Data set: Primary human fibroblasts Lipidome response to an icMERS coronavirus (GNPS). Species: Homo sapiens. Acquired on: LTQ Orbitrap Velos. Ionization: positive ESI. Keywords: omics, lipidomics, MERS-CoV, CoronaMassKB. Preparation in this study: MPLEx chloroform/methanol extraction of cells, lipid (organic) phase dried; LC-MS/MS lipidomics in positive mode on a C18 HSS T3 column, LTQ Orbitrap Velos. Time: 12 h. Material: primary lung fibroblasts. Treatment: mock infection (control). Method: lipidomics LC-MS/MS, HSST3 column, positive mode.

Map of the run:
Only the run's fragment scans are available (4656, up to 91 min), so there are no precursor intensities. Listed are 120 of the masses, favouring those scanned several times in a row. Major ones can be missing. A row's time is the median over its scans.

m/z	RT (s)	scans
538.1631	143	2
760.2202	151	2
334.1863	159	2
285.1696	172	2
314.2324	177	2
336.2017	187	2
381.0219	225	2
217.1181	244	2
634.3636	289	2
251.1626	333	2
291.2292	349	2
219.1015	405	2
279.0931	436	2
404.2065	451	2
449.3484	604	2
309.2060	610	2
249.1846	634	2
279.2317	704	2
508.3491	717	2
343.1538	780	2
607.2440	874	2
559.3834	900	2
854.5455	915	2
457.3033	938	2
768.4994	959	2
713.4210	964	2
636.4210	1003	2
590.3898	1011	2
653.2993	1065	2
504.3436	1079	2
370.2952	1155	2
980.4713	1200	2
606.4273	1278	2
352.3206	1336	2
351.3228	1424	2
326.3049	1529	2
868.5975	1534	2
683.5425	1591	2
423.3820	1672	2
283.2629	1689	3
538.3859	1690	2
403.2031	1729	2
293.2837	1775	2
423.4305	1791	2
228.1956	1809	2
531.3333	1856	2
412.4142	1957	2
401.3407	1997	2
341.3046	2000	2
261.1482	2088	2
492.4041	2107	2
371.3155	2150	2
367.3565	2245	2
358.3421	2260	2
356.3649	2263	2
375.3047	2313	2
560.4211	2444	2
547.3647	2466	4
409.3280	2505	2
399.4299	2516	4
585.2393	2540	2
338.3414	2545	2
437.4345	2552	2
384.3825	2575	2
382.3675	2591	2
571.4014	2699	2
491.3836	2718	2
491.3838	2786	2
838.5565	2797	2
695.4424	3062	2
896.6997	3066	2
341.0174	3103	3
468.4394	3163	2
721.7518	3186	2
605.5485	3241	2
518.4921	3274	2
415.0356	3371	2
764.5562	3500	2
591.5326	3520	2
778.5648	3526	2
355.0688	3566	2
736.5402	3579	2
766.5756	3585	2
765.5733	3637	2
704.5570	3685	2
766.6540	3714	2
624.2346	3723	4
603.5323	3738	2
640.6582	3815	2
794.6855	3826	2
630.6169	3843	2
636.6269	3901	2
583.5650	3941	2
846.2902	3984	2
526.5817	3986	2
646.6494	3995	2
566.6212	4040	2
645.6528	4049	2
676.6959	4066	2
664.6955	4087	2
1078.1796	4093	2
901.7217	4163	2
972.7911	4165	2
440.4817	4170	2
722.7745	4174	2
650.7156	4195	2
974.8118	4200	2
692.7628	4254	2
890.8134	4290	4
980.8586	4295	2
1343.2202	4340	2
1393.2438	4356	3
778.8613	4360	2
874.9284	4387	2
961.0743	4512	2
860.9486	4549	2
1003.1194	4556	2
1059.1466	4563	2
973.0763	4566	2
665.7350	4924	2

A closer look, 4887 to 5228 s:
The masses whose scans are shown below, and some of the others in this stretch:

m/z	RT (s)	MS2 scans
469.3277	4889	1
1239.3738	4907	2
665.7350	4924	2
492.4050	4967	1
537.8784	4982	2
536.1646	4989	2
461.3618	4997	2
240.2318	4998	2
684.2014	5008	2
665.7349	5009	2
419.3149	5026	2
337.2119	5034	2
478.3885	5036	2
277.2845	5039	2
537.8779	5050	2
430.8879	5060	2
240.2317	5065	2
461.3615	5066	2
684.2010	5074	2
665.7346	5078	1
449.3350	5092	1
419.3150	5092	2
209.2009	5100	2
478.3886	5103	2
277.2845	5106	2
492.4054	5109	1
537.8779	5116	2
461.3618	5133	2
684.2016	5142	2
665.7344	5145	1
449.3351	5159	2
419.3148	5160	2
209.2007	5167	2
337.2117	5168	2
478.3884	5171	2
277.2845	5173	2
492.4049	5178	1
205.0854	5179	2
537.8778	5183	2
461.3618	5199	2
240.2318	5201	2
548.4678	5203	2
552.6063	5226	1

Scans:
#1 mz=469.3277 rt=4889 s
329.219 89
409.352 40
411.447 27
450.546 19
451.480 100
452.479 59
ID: Best ion formula, uncertain: C28H46NaO4+. Another ion of the same compound would help confirm this.

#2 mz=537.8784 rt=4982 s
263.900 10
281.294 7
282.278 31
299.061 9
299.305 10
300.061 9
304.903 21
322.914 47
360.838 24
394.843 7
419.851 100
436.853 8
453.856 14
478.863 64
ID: Reads as inorganic or metal-containing ion.

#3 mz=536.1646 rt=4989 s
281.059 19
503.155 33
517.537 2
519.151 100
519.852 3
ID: Reads as siloxane background ion. This scan alone may not settle the call.

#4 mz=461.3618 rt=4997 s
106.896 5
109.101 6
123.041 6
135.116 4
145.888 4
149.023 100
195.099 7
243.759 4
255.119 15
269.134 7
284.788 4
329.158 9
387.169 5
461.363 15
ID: Ion C29H49O4+, likely [M+H]+ of C29H48O4; structure open. Class: Benzene and substituted derivatives. This scan alone may not settle the call.
Peak assignments:
  461.363 precursor
  149.023 C8H5O3+
  135.116 C10H15+
  109.101 C8H13+
Possible structures for C29H48O4 [M+H]+ (probability):
  1-O-decyl 2-O-undecyl benzene-1,2-dicarboxylate, CCCCCCCCCCCOC(=O)c1ccccc1C(=O)OCCCCCCCCCC, p=0.21
  2-henicosoxycarbonylbenzoic acid, CCCCCCCCCCCCCCCCCCCCCOC(=O)c1ccccc1C(=O)O, p=0.10
  other, p=0.69

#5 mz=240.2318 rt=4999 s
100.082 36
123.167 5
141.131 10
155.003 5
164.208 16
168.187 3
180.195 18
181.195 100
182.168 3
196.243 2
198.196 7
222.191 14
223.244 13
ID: Best ion formula, uncertain: C15H30NO+.
Peak assignments:
  181.195 C13H25+ (loss of C2H5NO)

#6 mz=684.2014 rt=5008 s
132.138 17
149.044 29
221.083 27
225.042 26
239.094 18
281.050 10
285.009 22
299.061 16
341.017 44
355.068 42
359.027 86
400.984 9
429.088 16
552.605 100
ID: Reads as siloxane background ion.

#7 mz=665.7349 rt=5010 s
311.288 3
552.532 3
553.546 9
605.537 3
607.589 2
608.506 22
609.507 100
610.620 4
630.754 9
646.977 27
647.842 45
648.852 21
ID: Reads as inorganic or metal-containing ion. This scan alone may not settle the call.

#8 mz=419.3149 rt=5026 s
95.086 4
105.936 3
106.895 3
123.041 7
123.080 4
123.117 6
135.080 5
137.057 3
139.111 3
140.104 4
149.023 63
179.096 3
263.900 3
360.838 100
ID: Ion C26H43O4+, likely [M+H]+ of C26H42O4; structure open. Some main peaks are unassigned, so the spectrum may be mixed.

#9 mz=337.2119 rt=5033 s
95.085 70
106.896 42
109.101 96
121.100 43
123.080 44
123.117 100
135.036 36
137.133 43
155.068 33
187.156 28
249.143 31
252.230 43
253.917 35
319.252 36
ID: Best ion formula, uncertain: C18H29N2O4+.
Peak assignments:
  137.133 C10H17+
  123.117 C9H15+
  123.080 C8H11O+
  121.100 C9H13+
  109.101 C8H13+
  95.085 C7H11+

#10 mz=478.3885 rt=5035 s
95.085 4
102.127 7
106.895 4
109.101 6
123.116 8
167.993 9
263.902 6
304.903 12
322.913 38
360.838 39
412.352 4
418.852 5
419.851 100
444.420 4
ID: Best ion formula, uncertain: C29H52NO4+. This scan alone may not settle the call. Some main peaks are unassigned, so the spectrum may be mixed.

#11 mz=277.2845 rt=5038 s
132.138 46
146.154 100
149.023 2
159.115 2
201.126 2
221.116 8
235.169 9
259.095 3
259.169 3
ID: Low-mass fragments fit 146.154 C8H20NO+, 132.138 C7H18NO+. Formula: undetermined. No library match.

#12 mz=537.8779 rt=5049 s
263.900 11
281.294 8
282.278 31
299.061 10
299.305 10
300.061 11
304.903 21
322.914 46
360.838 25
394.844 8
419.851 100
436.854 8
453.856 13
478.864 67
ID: Reads as inorganic or metal-containing ion.

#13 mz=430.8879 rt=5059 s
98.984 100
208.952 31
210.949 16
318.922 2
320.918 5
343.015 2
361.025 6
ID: Reads as inorganic or metal-containing ion.

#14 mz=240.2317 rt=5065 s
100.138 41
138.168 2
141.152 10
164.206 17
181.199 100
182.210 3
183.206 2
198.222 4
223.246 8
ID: Best ion formula, uncertain: C15H30NO+. This scan alone may not settle the call. Some main peaks are unassigned, so the spectrum may be mixed.

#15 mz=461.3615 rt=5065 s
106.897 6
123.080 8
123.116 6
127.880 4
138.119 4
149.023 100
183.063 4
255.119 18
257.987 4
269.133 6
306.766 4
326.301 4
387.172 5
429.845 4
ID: Ion C29H49O4+, likely [M+H]+ of C29H48O4; structure open. This scan alone may not settle the call.
Peak assignments:
  149.023 C8H5O3+
  123.116 C9H15+
  123.080 C8H11O+
Possible structures for C29H48O4 [M+H]+ (probability):
  1-O-decyl 2-O-undecyl benzene-1,2-dicarboxylate, CCCCCCCCCCCOC(=O)c1ccccc1C(=O)OCCCCCCCCCC, p=0.22
  CCCCCCCCCCCCCCOC(=O)c1ccccc1C(=O)OC(C(C)C)C(C)C, p=0.04
  2-O-heptan-2-yl 1-O-tetradecyl benzene-1,2-dicarboxylate, CCCCCCCCCCCCCCOC(=O)c1ccccc1C(=O)OC(C)CCCCC, p=0.03
  1-O-decyl 2-O-(9-methyldecyl) benzene-1,2-dicarboxylate, CCCCCCCCCCOC(=O)c1ccccc1C(=O)OCCCCCCCCC(C)C, p=0.03
  other, p=0.68

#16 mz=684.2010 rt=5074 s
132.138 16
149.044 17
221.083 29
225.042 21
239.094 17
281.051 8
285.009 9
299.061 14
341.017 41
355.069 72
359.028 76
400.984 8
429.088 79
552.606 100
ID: Reads as siloxane background ion.

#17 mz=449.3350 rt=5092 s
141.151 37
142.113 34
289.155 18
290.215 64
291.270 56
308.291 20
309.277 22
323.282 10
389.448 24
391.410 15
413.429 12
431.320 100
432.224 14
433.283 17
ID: Best ion formula, uncertain: C26H45N2O4+.

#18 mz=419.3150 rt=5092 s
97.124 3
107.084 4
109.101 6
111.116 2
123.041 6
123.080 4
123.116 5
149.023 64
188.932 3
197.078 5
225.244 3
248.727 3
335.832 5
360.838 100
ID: Ion C26H43O4+, likely [M+H]+ of C26H42O4; structure open. Some main peaks are unassigned, so the spectrum may be mixed.

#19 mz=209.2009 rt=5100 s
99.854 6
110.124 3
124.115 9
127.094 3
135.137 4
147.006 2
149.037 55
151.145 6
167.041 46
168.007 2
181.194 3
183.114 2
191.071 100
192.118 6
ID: The ion is C13H25N2+. This scan alone may not settle the call. Some main peaks are unassigned, so the spectrum may be mixed.

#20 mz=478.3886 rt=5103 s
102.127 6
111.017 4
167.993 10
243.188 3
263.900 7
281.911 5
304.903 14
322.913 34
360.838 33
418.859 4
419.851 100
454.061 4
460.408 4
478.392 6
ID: Best ion formula, uncertain: C29H52NO4+. This scan alone may not settle the call. Some main peaks are unassigned, so the spectrum may be mixed.

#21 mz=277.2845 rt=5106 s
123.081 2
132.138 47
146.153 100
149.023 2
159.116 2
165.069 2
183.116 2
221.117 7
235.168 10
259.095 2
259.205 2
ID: Low-mass fragments fit 146.153 C8H20NO+, 132.138 C7H18NO+. Formula: undetermined. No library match.

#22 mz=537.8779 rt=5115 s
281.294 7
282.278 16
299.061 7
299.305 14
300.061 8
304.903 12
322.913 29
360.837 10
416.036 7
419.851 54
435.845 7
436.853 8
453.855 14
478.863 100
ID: Reads as inorganic or metal-containing ion.

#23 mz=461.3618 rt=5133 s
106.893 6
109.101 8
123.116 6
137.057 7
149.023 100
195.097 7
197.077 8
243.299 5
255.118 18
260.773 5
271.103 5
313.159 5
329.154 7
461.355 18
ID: Ion C29H49O4+, likely [M+H]+ of C29H48O4; structure open. This scan alone may not settle the call.
Peak assignments:
  149.023 C8H5O3+
  123.116 C9H15+
  109.101 C8H13+
Possible structures for C29H48O4 [M+H]+ (probability):
  1-O-decyl 2-O-undecyl benzene-1,2-dicarboxylate, CCCCCCCCCCCOC(=O)c1ccccc1C(=O)OCCCCCCCCCC, p=0.22
  CCCCCCCCCCCCCCOC(=O)c1ccccc1C(=O)OC(C(C)C)C(C)C, p=0.04
  2-O-heptan-2-yl 1-O-tetradecyl benzene-1,2-dicarboxylate, CCCCCCCCCCCCCCOC(=O)c1ccccc1C(=O)OC(C)CCCCC, p=0.03
  1-O-decyl 2-O-(9-methyldecyl) benzene-1,2-dicarboxylate, CCCCCCCCCCOC(=O)c1ccccc1C(=O)OCCCCCCCCC(C)C, p=0.03
  other, p=0.68

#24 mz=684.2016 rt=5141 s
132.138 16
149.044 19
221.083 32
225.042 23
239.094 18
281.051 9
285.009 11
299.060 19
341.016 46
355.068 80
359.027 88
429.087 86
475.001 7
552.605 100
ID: Reads as siloxane background ion.

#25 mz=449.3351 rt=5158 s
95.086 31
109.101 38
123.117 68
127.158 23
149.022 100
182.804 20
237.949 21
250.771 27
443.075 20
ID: Low-mass fragments fit 123.117 C9H15+, 109.101 C8H13+, 95.086 C7H11+. Formula: undetermined. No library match.

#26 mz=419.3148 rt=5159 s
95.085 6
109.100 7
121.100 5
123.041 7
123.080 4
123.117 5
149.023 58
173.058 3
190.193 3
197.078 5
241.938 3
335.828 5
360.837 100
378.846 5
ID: Best ion formula, uncertain: C26H43O4+. This scan alone may not settle the call. Some main peaks are unassigned, so the spectrum may be mixed.

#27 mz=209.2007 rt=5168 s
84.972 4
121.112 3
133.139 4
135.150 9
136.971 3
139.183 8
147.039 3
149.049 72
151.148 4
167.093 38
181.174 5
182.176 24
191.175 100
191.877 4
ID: The ion is C13H25N2+. This scan alone may not settle the call. Some main peaks are unassigned, so the spectrum may be mixed.

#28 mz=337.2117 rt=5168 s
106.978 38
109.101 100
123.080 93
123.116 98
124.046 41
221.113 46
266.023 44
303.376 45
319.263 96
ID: Best ion formula, uncertain: C18H29N2O4+.

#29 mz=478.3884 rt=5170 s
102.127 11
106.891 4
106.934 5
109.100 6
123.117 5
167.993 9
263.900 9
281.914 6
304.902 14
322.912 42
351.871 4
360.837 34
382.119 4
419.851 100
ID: Low-mass fragments fit 123.117 C9H15+, 102.127 C6H16N+. Formula: undetermined. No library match.

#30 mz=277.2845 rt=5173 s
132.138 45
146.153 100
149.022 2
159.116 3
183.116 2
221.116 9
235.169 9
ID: Low-mass fragments fit 146.153 C8H20NO+, 132.138 C7H18NO+. Formula: undetermined. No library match.

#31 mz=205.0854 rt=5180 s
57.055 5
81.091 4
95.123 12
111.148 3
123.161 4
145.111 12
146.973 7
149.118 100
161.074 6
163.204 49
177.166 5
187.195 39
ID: Best ion formula, uncertain: C12H13O3+. This scan alone may not settle the call. Some main peaks are unassigned, so the spectrum may be mixed.

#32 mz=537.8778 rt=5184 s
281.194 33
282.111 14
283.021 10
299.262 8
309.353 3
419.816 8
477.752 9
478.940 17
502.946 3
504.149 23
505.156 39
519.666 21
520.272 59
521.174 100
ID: Reads as inorganic or metal-containing ion. This scan alone may not settle the call.

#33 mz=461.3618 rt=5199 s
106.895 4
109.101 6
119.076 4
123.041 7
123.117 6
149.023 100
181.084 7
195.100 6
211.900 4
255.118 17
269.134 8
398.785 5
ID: Ion C29H49O4+, likely [M+H]+ of C29H48O4; structure open. This scan alone may not settle the call.
Peak assignments:
  195.100 C11H15O3+
  149.023 C8H5O3+
  123.117 C9H15+
  109.101 C8H13+
Possible structures for C29H48O4 [M+H]+ (probability):
  1-O-decyl 2-O-undecyl benzene-1,2-dicarboxylate, CCCCCCCCCCCOC(=O)c1ccccc1C(=O)OCCCCCCCCCC, p=0.13
  2-henicosoxycarbonylbenzoic acid, CCCCCCCCCCCCCCCCCCCCCOC(=O)c1ccccc1C(=O)O, p=0.08
  other, p=0.79

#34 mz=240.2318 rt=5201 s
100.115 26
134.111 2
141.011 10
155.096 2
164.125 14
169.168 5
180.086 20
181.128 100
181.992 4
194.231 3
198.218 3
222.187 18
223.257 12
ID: Best ion formula, uncertain: C15H30NO+. This scan alone may not settle the call. Some main peaks are unassigned, so the spectrum may be mixed.

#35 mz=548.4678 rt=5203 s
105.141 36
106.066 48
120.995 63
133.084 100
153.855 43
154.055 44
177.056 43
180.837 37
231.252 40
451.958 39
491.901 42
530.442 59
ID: Best ion formula, uncertain: C34H62NO4+. This scan alone may not settle the call.

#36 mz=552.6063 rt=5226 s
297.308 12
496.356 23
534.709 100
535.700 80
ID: Best ion formula, uncertain: C37H78NO+.

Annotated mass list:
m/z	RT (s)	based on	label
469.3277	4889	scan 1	tentatively C28H46NaO4+
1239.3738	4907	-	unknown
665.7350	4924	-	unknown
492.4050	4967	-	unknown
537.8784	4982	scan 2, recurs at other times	probably an inorganic or metal-containing ion (perhaps background, or a peak's tail)
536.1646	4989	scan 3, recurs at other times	probably a siloxane background ion (perhaps background, or a peak's tail)
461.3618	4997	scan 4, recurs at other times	probably C29H48O4 [M+H]+ (perhaps background, or a peak's tail)
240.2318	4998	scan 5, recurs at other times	tentatively C15H30NO+ (perhaps background, or a peak's tail)
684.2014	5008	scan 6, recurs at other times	probably a siloxane background ion (perhaps background, or a peak's tail)
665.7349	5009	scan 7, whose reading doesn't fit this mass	unknown
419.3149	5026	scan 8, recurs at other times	probably C26H42O4 [M+H]+ (the spectrum may be mixed) (perhaps background, or a peak's tail)
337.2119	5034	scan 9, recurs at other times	tentatively C18H29N2O4+ (perhaps background, or a peak's tail)
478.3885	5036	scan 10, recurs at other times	tentatively C29H52NO4+ (the spectrum may be mixed) (perhaps background, or a peak's tail)
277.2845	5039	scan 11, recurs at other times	unknown (perhaps background, or a peak's tail)
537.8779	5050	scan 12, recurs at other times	probably an inorganic or metal-containing ion (perhaps background, or a peak's tail)
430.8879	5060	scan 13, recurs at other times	probably an inorganic or metal-containing ion (perhaps background, or a peak's tail)
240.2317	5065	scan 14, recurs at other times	tentatively C15H30NO+ (the spectrum may be mixed) (perhaps background, or a peak's tail)
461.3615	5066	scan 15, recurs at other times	probably C29H48O4 [M+H]+ (perhaps background, or a peak's tail)
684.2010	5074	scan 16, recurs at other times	probably a siloxane background ion (perhaps background, or a peak's tail)
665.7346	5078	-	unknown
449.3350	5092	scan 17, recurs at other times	tentatively C26H45N2O4+ (perhaps background, or a peak's tail)
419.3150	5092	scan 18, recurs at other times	probably C26H42O4 [M+H]+ (the spectrum may be mixed) (perhaps background, or a peak's tail)
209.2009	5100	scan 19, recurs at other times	probably C13H25N2+ (the spectrum may be mixed) (perhaps background, or a peak's tail)
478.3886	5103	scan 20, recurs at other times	tentatively C29H52NO4+ (the spectrum may be mixed) (perhaps background, or a peak's tail)
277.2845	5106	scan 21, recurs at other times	unknown (perhaps background, or a peak's tail)
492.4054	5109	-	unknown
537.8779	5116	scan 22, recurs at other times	probably an inorganic or metal-containing ion (perhaps background, or a peak's tail)
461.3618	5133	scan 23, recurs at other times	probably C29H48O4 [M+H]+ (perhaps background, or a peak's tail)
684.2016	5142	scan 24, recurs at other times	probably a siloxane background ion (perhaps background, or a peak's tail)
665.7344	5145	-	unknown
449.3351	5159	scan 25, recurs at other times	unknown (perhaps background, or a peak's tail)
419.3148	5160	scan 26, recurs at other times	tentatively C26H43O4+ (the spectrum may be mixed) (perhaps background, or a peak's tail)
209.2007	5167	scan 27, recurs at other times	probably C13H25N2+ (the spectrum may be mixed) (perhaps background, or a peak's tail)
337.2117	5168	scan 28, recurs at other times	tentatively C18H29N2O4+ (perhaps background, or a peak's tail)
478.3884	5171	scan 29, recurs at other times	unknown (perhaps background, or a peak's tail)
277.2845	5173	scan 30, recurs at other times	unknown (perhaps background, or a peak's tail)
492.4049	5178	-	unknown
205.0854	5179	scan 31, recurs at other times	tentatively C12H13O3+ (the spectrum may be mixed) (perhaps background, or a peak's tail)
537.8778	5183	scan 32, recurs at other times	probably an inorganic or metal-containing ion (perhaps background, or a peak's tail)
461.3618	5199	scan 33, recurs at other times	probably C29H48O4 [M+H]+ (perhaps background, or a peak's tail)
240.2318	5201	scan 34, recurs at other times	tentatively C15H30NO+ (the spectrum may be mixed) (perhaps background, or a peak's tail)
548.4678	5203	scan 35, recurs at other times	tentatively C34H62NO4+ (perhaps background, or a peak's tail)
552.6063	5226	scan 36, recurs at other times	tentatively C37H78NO+ (perhaps background, or a peak's tail)